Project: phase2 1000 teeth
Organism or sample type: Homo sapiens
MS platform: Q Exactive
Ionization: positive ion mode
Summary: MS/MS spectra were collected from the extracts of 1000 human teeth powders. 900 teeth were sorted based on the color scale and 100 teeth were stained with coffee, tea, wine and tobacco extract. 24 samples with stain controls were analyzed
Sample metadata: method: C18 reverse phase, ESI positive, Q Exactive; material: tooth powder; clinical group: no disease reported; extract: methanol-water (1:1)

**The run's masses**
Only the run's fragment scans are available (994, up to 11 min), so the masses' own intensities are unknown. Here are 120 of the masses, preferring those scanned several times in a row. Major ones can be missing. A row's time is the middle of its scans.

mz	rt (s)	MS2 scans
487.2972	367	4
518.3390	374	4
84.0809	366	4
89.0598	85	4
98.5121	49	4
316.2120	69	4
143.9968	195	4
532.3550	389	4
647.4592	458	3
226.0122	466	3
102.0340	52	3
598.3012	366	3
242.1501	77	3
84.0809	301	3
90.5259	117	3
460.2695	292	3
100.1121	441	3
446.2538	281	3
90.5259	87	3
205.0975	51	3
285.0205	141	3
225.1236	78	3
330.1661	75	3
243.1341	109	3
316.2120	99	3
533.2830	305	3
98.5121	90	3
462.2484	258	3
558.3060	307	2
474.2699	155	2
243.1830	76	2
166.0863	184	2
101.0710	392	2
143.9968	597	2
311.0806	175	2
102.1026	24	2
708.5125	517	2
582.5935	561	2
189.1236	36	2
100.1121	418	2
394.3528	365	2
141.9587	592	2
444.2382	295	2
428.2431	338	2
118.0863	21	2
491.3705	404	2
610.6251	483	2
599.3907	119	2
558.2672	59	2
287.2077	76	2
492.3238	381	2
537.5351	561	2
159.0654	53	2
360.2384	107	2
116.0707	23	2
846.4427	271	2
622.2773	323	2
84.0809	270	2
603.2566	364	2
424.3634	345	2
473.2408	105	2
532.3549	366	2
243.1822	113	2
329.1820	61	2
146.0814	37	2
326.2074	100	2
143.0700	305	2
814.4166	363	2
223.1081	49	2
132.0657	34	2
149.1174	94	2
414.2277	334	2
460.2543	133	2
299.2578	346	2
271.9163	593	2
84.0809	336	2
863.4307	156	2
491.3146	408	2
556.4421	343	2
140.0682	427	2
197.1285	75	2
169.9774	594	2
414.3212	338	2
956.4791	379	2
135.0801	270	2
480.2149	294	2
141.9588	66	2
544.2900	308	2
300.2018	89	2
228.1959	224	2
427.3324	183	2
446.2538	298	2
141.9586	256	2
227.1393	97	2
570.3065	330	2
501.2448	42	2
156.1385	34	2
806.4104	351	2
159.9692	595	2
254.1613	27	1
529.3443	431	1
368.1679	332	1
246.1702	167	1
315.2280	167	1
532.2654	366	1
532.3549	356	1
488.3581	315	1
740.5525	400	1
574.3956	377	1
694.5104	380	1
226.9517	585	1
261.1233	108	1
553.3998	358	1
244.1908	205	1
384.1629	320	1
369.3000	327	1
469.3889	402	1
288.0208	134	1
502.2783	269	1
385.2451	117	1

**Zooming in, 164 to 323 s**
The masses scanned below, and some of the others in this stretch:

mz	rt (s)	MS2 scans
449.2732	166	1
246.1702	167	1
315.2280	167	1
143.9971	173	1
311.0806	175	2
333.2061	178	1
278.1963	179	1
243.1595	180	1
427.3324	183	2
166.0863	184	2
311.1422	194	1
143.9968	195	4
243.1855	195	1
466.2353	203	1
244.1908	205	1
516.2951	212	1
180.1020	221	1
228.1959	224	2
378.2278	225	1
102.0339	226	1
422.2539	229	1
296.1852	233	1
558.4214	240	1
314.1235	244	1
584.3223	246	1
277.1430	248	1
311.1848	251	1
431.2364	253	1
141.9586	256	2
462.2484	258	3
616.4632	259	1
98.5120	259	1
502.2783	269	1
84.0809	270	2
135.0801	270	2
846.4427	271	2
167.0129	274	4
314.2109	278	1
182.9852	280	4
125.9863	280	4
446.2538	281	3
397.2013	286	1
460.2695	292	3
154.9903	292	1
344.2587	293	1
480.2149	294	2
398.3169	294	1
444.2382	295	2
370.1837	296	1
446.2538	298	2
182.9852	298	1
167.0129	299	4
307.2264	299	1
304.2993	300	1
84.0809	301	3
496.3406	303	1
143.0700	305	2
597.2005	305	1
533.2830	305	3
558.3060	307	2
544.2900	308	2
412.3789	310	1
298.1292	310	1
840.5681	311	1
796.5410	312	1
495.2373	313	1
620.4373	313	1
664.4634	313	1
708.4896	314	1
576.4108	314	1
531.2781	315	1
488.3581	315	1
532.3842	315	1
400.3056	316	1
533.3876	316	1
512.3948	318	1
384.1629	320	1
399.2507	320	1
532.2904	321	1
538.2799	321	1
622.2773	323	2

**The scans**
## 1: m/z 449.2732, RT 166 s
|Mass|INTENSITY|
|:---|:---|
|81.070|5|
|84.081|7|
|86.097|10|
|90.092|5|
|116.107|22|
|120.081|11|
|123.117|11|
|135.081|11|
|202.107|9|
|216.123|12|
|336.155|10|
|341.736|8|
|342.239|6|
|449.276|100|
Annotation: Low-mass fragments fit 135.081 C9H11O+, 123.117 C9H15+, 120.081 C8H10N+, 116.107 C6H14NO+, 90.092 C4H12NO+, 86.097 C5H12N+, 84.081 C5H10N+, 81.070 C6H9+. Often a marker: 120.081 (phenylalanine immonium), 86.097 (leucine or isoleucine immonium), 84.081 (lysine or pipecolate immonium); isomers are possible. No confident formula. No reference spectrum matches.

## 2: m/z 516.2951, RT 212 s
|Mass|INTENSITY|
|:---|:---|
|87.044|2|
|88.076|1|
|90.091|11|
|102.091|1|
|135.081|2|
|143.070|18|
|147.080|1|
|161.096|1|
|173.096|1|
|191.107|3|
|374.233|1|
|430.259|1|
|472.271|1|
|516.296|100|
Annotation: The ion is C29H42NO7+. Estimated probability 0.97.
Annotated peaks: 87.044 C4H7O2+; 88.076 C4H10NO+; 90.091 C4H12NO+; 102.091 C5H12NO+; 135.081 C9H11O+; 143.070 C7H11O3+; 161.096 C11H13O+; 173.096 C12H13O+; 191.107 C12H15O2+; 430.259 C25H36NO5+ (loss of C4H6O2); 516.296 C29H42NO7+ precursor
Ranked candidates for C29H42NO7 [M]+: C=C(C)C(=O)OCC(O)COc1ccc(C(C)(C)c2ccc(OCC(O)C[N+](C)(C)CCO)cc2)cc1 (in silico) (0.12); something else (0.88)

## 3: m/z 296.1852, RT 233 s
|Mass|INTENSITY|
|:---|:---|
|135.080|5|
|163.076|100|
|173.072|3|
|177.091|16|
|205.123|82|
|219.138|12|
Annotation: Tentative composition C16H26NO4+. Estimated probability 0.84.
Annotated peaks: 135.080 C9H11O+ (loss of C7H15NO3); 163.076 C10H11O2+ (loss of C6H15NO2); 177.091 C11H13O2+ (loss of C5H13NO2); 205.123 C13H17O2+ (loss of C3H9NO2); 219.138 C14H19O2+ (loss of C2H7NO2)

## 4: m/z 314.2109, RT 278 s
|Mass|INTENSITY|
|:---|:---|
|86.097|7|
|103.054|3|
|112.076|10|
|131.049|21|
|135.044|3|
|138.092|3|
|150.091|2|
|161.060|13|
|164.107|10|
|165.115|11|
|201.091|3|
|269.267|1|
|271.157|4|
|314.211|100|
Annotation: Ion C20H28NO2+; neutral C20H27NO2, RDBE 8; structure open.
Annotated peaks: 86.097 C5H12N+; 103.054 C8H7+; 112.076 C6H10NO+; 131.049 C9H7O+ (loss of C11H21NO); 135.044 C8H7O2+ (loss of C12H21N); 138.092 C8H12NO+ (loss of C12H16O); 150.091 C9H12NO+ (loss of C11H16O); 161.060 C10H9O2+ (loss of C10H19N); 164.107 C10H14NO+ (loss of C10H14O); 165.115 C10H15NO+•; 201.091 C13H13O2+ (loss of C7H15N); 271.157 C17H21NO2+•; 314.211 C20H28NO2+ precursor

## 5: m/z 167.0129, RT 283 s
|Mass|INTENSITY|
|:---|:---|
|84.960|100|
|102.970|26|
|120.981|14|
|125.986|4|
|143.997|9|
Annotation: Reads as inorganic or metal-containing ion. Estimated probability 0.80.

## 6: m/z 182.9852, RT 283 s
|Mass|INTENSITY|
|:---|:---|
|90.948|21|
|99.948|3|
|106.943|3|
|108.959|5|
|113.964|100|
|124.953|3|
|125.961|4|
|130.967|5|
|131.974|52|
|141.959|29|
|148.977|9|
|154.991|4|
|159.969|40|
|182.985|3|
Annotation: Reads as inorganic or metal-containing ion. Estimated probability 0.80.

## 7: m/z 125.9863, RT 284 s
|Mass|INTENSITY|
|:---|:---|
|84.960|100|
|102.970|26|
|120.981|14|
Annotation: Probably not a sample metabolite as such: calcium adduct ion, CaC3H4NO2+. Estimated probability 0.65.

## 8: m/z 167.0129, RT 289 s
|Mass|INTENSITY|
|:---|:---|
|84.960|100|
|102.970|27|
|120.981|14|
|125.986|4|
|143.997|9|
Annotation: Reads as inorganic or metal-containing ion. Estimated probability 0.80.

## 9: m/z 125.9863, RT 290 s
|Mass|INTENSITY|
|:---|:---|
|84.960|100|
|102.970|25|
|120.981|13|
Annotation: Probably not a sample metabolite as such: calcium adduct ion, CaC3H4NO2+. Estimated probability 0.65.

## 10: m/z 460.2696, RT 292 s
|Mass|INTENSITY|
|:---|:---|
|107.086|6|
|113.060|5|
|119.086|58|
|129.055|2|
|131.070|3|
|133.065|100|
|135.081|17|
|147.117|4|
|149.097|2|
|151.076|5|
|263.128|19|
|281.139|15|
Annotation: Tentative composition C26H38NO6+. Estimated probability 0.84.
Annotated peaks: 107.086 C8H11+; 113.060 C6H9O2+; 119.086 C9H11+; 133.065 C9H9O+; 135.081 C9H11O+; 151.076 C9H11O2+; 263.128 C15H19O4+ (loss of C11H19NO2); 281.139 C15H21O5+ (loss of C11H17NO)

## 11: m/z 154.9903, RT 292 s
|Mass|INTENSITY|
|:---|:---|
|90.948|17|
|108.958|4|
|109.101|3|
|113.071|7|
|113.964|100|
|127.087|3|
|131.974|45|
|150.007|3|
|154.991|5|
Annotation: Reads as inorganic or metal-containing ion. Estimated probability 0.80.

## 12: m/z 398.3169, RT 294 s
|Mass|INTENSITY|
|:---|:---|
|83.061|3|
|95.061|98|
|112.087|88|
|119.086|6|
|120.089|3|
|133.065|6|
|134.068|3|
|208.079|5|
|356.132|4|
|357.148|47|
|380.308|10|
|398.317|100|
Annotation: Likely formula C25H39N3O ([M+H]+, ion C25H40N3O+). Estimated probability 0.95.
Annotated peaks: 95.061 C5H7N2+; 112.087 C5H10N3+; 119.086 C9H11+; 133.065 C9H9O+; 380.308 C25H38N3+ (loss of H2O); 398.317 C25H40N3O+ precursor

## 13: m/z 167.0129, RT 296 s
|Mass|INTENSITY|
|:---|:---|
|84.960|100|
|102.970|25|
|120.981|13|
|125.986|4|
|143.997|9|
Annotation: Reads as inorganic or metal-containing ion. Estimated probability 0.80.

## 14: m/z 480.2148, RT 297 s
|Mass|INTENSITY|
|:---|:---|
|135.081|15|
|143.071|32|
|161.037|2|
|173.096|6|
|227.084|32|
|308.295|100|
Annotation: The ion is C25H35ClNO6+. A better scan would help confirm this. Much of the strong signal is not assigned to this ion.

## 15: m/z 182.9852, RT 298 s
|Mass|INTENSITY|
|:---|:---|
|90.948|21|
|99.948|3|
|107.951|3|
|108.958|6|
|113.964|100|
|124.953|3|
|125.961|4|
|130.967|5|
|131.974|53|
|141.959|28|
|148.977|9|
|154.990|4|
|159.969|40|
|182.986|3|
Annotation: Reads as inorganic or metal-containing ion. Estimated probability 0.80.

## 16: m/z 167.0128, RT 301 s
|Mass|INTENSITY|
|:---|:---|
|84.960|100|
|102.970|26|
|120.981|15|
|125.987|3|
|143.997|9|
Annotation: Reads as inorganic or metal-containing ion. Estimated probability 0.80.

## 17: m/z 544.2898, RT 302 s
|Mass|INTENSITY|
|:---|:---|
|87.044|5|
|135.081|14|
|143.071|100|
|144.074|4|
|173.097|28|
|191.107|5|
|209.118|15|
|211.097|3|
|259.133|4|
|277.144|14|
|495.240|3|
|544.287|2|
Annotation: Likely formula C30H38O8 ([M+NH4]+, ion C30H42NO8+). Estimated probability 0.85.
Annotated peaks: 87.044 C4H7O2+; 135.081 C9H11O+; 143.071 C7H11O3+; 173.097 C12H13O+; 191.107 C12H15O2+; 209.118 C12H17O3+; 259.133 C16H19O3+; 277.144 C16H21O4+; 544.287 C30H42NO8+ precursor

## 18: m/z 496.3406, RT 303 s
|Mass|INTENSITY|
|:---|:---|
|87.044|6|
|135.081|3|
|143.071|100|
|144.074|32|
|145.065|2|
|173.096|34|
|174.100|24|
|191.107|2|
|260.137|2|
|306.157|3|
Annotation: The ion is C24H51NO7P+. Estimated probability 1.00.
Annotated peaks: 87.044 C4H7O2+; 143.071 C7H11O3+; 173.096 C12H13O+

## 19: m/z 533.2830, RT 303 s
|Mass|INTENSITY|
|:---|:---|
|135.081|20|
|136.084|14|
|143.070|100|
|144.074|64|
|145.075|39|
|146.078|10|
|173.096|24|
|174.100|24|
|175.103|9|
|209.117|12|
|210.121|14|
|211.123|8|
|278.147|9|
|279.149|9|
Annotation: Low-mass fragments fit 143.070 C7H11O3+, 135.081 C9H11O+. No confident formula. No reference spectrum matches.

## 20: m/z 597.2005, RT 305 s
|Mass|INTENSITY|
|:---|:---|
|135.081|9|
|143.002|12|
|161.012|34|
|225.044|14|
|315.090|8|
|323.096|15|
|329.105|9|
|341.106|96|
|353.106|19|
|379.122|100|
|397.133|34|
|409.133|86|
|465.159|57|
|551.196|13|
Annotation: Neutral losses: CH2O2 to 551.196, C5H8O4 to 465.159. Low-mass fragments fit 135.081 C9H11O+. No confident formula. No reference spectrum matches.

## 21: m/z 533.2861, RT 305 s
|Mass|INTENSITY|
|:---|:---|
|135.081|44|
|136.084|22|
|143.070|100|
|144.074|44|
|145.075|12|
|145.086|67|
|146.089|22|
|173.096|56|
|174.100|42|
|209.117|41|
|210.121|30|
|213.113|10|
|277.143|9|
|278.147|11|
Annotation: Low-mass fragments fit 145.086 C7H13O3+, 143.070 C7H11O3+, 135.081 C9H11O+. No confident formula. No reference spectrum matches.

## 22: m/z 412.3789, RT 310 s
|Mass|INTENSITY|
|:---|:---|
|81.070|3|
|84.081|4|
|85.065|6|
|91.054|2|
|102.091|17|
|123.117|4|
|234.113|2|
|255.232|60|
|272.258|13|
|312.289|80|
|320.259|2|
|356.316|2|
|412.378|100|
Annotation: Likely formula C25H49NO3 ([M+H]+, ion C25H50NO3+). Estimated probability 0.90.
Annotated peaks: 84.081 C5H10N+; 85.065 C5H9O+; 102.091 C5H12NO+; 123.117 C9H15+; 255.232 C16H31O2+ (loss of C9H19NO); 272.258 C16H34NO2+ (loss of C9H16O); 312.289 C19H38NO2+ (loss of C6H12O); 412.378 C25H50NO3+ precursor
Ranked candidates for C25H49NO3 [M+H]+: CCCCCCCCCCCCCC(=O)OCCN1C(C)(C)CC(O)CC1(C)C (in silico) (0.18); something else (0.82)

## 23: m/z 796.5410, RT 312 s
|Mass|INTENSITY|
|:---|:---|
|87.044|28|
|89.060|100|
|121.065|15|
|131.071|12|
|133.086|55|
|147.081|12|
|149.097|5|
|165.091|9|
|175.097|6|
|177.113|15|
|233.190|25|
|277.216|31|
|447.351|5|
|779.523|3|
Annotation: Likely formula C40H74O14 ([M+NH4]+, ion C40H78NO14+). Estimated probability 0.96.
Annotated peaks: 87.044 C4H7O2+; 89.060 C4H9O2+; 121.065 C8H9O+; 131.071 C6H11O3+; 133.086 C6H13O3+; 147.081 C10H11O+; 149.097 C10H13O+; 165.091 C10H13O2+; 175.097 C8H15O4+; 177.113 C8H17O4+; 233.190 C16H25O+; 277.216 C18H29O2+
Ranked candidates for C40H74O14 [M+NH4]+: Triton X-100.13, CC(C)(C)CC(C)(C)c1ccc(OCCOCCOCCOCCOCCOCCOCCOCCOCCOCCOCCOCCOCCO)cc1 (0.48); CCCCCCCCc1ccc(OCCOCCOCCOCCOCCOCCOCCOCCOCCOCCOCCOCCOCCO)cc1 (0.15); something else (0.37)

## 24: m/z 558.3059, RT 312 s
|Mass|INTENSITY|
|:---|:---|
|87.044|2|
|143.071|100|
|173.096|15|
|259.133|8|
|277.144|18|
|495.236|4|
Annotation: Likely formula C31H40O8 ([M+NH4]+, ion C31H44NO8+). Estimated probability 0.94.
Annotated peaks: 143.071 C7H11O3+; 173.096 C12H13O+; 259.133 C16H19O3+; 277.144 C16H21O4+
Ranked candidates for C31H40O8 [M+NH4]+: C=C(C)C(=O)OCC(O)COc1c(C)cc(Cc2cc(C)c(OCC(O)COC(=O)C(=C)C)c(C)c2)cc1C (0.09); C=C(C)C(=O)OCC(O)COc1c(C)cc(C)cc1Cc1cc(C)cc(C)c1OCC(O)COC(=O)C(=C)C (0.04); something else (0.87)

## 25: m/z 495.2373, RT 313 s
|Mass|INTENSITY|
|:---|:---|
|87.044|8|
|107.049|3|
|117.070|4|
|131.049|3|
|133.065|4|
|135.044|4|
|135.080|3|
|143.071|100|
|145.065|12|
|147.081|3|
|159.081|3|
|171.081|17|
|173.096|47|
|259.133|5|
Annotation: The ion is C29H35O7+. Estimated probability 1.00.
Annotated peaks: 87.044 C4H7O2+; 117.070 C9H9+; 133.065 C9H9O+; 135.044 C8H7O2+; 143.071 C7H11O3+; 145.065 C10H9O+; 171.081 C12H11O+; 173.096 C12H13O+; 259.133 C16H19O3+

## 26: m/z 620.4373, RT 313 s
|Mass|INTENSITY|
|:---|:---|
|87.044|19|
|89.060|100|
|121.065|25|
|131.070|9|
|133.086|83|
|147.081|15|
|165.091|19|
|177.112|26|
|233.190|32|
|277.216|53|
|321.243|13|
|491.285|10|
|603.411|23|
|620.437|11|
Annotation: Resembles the [M+NH4]+ spectrum of Nonoxynol-9 (CCCCCCCCCc1ccc(OCCOCCOCCOCCOCCOCCOCCOCCOCCO)cc1, m/z 634.4525); the precursor differs by -CH2. Formula C32H58O10, [M+NH4]+. Probably one CH2 fewer (demethylated form or lower homolog); the site is not known. The formula is firmer than the structure.
Annotated peaks: 87.044 C4H7O2+; 89.060 C4H9O2+; 121.065 C8H9O+; 131.070 C6H11O3+; 133.086 C6H13O3+; 147.081 C10H11O+; 165.091 C10H13O2+; 177.112 C8H17O4+; 233.190 C16H25O+; 277.216 C18H29O2+; 321.243 C20H33O3+; 491.285 C24H43O10+ (loss of C8H19N); 603.411 C32H59O10+ (loss of NH3); 620.437 C32H62NO10+ precursor

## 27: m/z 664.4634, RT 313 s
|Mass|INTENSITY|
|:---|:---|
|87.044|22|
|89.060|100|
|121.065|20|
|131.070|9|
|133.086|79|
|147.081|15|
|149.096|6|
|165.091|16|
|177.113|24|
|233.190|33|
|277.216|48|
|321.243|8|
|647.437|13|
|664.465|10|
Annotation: Level 3: related to the [M+NH4]+ ion of Nonoxynol-9, CCCCCCCCCc1ccc(OCCOCCOCCOCCOCCOCCOCCOCCOCCO)cc1, with +CH2O (+30.0106 Da). Formula C34H62O11, [M+NH4]+. Treat the relationship as a lead only.
Annotated peaks: 87.044 C4H7O2+; 89.060 C4H9O2+; 121.065 C8H9O+; 131.070 C6H11O3+; 133.086 C6H13O3+; 147.081 C10H11O+; 149.096 C10H13O+; 165.091 C10H13O2+; 177.113 C8H17O4+; 277.216 C18H29O2+; 321.243 C20H33O3+; 647.437 C34H63O11+ (loss of NH3); 664.465 C34H66NO11+ precursor

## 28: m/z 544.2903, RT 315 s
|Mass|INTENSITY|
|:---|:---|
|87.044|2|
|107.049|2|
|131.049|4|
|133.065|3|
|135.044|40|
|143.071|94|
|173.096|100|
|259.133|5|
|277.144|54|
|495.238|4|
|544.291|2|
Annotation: Likely formula C30H38O8 ([M+NH4]+, ion C30H42NO8+). Estimated probability 0.95. Class: Benzene and substituted derivatives.
Annotated peaks: 131.049 C9H7O+; 135.044 C8H7O2+; 143.071 C7H11O3+; 173.096 C12H13O+; 259.133 C16H19O3+; 277.144 C16H21O4+; 544.291 C30H42NO8+ precursor
Ranked candidates for C30H38O8 [M+NH4]+: C=C(C)C(=O)OCC(O)COc1ccc(C(C)(C)c2ccc(OCC(COC(=O)C(=C)C)OC)cc2)cc1 (in silico) (0.09); C=C(C)C(=O)OCC(O)COc1ccc(C(C)(C)c2ccc(OCC(COC)OC(=O)C(=C)C)cc2)cc1 (in silico) (0.06); C=C(C)C(=O)OCC(O)COc1ccc(C(C)(C)c2ccc(OCC(O)COC(=O)C(=C)C)cc2C)cc1 (0.05); something else (0.80)

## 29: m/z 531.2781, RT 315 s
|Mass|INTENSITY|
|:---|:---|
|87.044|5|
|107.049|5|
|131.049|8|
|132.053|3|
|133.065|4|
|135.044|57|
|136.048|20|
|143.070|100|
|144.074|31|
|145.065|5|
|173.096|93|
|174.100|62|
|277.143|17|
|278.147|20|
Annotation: Likely C=C(C)C(=O)OCC(O)COc1ccc(C(C)(C)c2ccc(OCC(O)COC(=O)C(=C)C)cc2)cc1 or a close isomer (C29H36O8, [M+NH4]+). The selected precursor is its M+1 isotope peak. Estimated probability 0.79.

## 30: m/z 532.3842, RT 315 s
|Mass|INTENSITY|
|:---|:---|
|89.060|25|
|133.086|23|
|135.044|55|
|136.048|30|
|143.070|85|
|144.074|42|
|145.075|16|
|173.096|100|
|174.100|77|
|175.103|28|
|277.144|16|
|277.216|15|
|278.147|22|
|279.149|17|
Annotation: Likely formula C28H50O8 ([M+NH4]+, ion C28H54NO8+). Estimated probability 0.97.
Annotated peaks: 135.044 C8H7O2+; 143.070 C7H11O3+; 173.096 C12H13O+; 277.144 C16H21O4+; 277.216 C18H29O2+
Ranked candidates for C28H50O8 [M+NH4]+: CC(C)(C)CC(C)(C)c1ccc(OCCOCCOCCOCCOCCOCCOCCO)cc1 (0.44); CCCCCCCCc1ccccc1OCCOCCOCCOCCOCCOCCOCCO (0.05); something else (0.51)

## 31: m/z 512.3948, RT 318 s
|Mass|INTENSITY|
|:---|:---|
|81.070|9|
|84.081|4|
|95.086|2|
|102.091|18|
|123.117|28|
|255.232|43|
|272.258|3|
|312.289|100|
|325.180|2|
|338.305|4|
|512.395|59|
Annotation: Tentative composition C29H54NO6+. Estimated probability 0.77.
Annotated peaks: 81.070 C6H9+; 102.091 C5H12NO+; 123.117 C9H15+; 255.232 C16H31O2+; 312.289 C19H38NO2+; 338.305 C21H40NO2+ (loss of C8H14O4); 512.395 C29H54NO6+ precursor

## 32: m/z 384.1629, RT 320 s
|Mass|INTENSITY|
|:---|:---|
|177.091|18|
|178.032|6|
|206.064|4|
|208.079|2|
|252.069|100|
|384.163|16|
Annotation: Likely formula C22H25NO3S ([M+H]+, ion C22H26NO3S+). Estimated probability 0.92.
Annotated peaks: 177.091 C11H13O2+; 178.032 C9H8NOS+; 206.064 C11H12NOS+ (loss of C11H14O2); 252.069 C12H14NO3S+ (loss of C10H12); 384.163 C22H26NO3S+ precursor

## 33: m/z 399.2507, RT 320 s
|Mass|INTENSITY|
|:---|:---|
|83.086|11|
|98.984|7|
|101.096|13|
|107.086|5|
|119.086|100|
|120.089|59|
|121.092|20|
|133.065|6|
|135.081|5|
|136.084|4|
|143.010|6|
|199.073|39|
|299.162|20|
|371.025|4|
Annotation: C18H39O7P, seen as [M+H]+; assigned to Tri(butoxyethyl)phosphate, CCCCOCCOP(=O)(OCCOCCCC)OCCOCCCC. Estimated probability 0.92.
Annotated peaks: 83.086 C6H11+; 98.984 H4O4P+; 101.096 C6H13O+ (piece *CCOCCCC); 107.086 C8H11+; 119.086 C9H11+; 133.065 C9H9O+; 135.081 C9H11O+; 143.010 C2H8O5P+; 199.073 C6H16O5P+; 299.162 C12H28O6P+ (piece *OP(=O)(OCCOCCCC)OCCOCCCC)
Ranked candidates for C18H39O7P [M+H]+: Tri(butoxyethyl)phosphate, CCCCOCCOP(=O)(OCCOCCCC)OCCOCCCC (0.92); something else (0.08)

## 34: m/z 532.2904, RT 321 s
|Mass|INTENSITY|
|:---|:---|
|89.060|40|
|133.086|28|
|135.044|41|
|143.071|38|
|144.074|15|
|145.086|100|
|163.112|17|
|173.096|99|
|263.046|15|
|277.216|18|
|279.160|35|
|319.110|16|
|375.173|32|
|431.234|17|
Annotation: Likely formula C29H38O8 ([M+NH4]+, ion C29H42NO8+). Estimated probability 0.96. Class: Benzene and substituted derivatives.
Annotated peaks: 135.044 C8H7O2+; 143.071 C7H11O3+; 145.086 C7H13O3+; 163.112 C11H15O+; 173.096 C12H13O+; 277.216 C18H29O2+; 279.160 C16H23O4+
Ranked candidates for C29H38O8 [M+NH4]+: C=C(C)C(=O)OCC(O)COc1ccc(C(C)(C)c2ccc(OCC(O)COC(=O)C(C)C)cc2)cc1 (in silico) (0.21); something else (0.79)

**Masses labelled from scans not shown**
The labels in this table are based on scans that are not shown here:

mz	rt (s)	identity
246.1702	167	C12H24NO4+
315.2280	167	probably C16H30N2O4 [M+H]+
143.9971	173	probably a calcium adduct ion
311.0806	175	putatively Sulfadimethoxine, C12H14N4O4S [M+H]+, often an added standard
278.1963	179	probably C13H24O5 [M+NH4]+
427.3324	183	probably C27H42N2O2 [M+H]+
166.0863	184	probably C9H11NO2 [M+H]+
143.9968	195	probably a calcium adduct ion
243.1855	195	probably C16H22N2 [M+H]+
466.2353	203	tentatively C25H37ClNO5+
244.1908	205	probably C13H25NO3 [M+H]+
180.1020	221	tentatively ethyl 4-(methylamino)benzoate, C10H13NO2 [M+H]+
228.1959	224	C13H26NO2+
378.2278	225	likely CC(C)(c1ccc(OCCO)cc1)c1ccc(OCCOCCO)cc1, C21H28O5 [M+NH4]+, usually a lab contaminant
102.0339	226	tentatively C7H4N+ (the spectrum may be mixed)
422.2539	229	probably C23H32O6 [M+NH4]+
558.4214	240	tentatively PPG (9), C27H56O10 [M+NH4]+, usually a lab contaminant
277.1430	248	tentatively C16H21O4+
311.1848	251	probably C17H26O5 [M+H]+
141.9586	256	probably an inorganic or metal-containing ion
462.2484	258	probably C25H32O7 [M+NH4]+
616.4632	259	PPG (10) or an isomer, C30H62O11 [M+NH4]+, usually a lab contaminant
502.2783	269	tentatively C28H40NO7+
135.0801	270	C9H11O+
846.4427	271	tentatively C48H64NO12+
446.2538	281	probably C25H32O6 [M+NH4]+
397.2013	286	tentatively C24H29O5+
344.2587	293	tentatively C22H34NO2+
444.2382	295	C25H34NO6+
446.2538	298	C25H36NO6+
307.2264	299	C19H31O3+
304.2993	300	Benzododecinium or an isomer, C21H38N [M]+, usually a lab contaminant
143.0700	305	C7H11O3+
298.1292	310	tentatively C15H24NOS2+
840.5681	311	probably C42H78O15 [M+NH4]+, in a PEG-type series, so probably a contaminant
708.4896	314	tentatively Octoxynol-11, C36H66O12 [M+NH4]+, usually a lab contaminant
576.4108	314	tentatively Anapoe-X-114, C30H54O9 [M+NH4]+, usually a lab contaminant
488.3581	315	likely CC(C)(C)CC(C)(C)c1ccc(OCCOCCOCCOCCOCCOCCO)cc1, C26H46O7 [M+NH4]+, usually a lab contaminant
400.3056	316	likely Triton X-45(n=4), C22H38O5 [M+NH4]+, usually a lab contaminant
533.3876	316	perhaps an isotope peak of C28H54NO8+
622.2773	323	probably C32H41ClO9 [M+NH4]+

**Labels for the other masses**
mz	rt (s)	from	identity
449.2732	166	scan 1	unknown
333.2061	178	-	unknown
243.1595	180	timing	probably [M+H-H2O]+ of the molecule that gives 278.1963 (C13H24O5)
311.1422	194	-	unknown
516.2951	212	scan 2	C29H42NO7+
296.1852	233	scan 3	tentatively C16H26NO4+
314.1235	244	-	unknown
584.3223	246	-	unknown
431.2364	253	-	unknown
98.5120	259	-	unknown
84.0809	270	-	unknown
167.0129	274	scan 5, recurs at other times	probably an inorganic or metal-containing ion (perhaps background, or a peak's tail)
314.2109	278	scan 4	C20H28NO2+
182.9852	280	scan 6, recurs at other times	probably an inorganic or metal-containing ion (perhaps background, or a peak's tail)
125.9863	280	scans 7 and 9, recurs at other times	probably a calcium adduct ion (perhaps background, or a peak's tail)
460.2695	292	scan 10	tentatively C26H38NO6+
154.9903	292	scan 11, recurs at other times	probably an inorganic or metal-containing ion (perhaps background, or a peak's tail)
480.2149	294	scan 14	probably C25H35ClNO6+ (the spectrum may be mixed)
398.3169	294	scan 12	probably C25H39N3O [M+H]+
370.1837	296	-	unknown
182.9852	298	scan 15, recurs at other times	probably an inorganic or metal-containing ion (perhaps background, or a peak's tail)
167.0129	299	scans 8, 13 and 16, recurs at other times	probably an inorganic or metal-containing ion (perhaps background, or a peak's tail)
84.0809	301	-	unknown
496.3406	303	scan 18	C24H51NO7P+
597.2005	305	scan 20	unknown
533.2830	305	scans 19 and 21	unknown
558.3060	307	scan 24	probably C31H40O8 [M+NH4]+
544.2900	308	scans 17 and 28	probably C30H38O8 [M+NH4]+
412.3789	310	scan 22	probably C25H49NO3 [M+H]+
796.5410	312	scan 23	probably C40H74O14 [M+NH4]+, in a PEG-type series, so probably a contaminant
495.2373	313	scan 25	C29H35O7+
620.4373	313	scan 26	probably C32H58O10 [M+NH4]+, in a PEG-type series, so probably a contaminant
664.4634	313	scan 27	probably C34H62O11 [M+NH4]+, in a PEG-type series, so probably a contaminant
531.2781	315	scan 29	perhaps an isotope peak of C29H40NO8+
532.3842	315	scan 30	probably C28H50O8 [M+NH4]+, in a PEG-type series, so probably a contaminant
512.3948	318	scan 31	tentatively C29H54NO6+
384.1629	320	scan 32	probably C22H25NO3S [M+H]+
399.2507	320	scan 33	Tri(butoxyethyl)phosphate, C18H39O7P [M+H]+, usually a lab contaminant
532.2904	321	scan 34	probably C29H38O8 [M+NH4]+
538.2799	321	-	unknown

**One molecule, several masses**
- At 179 s, 2 masses probably come from one molecule, C13H24O5: 278.1963 [M+NH4]+ and 243.1595 [M+H-H2O]+.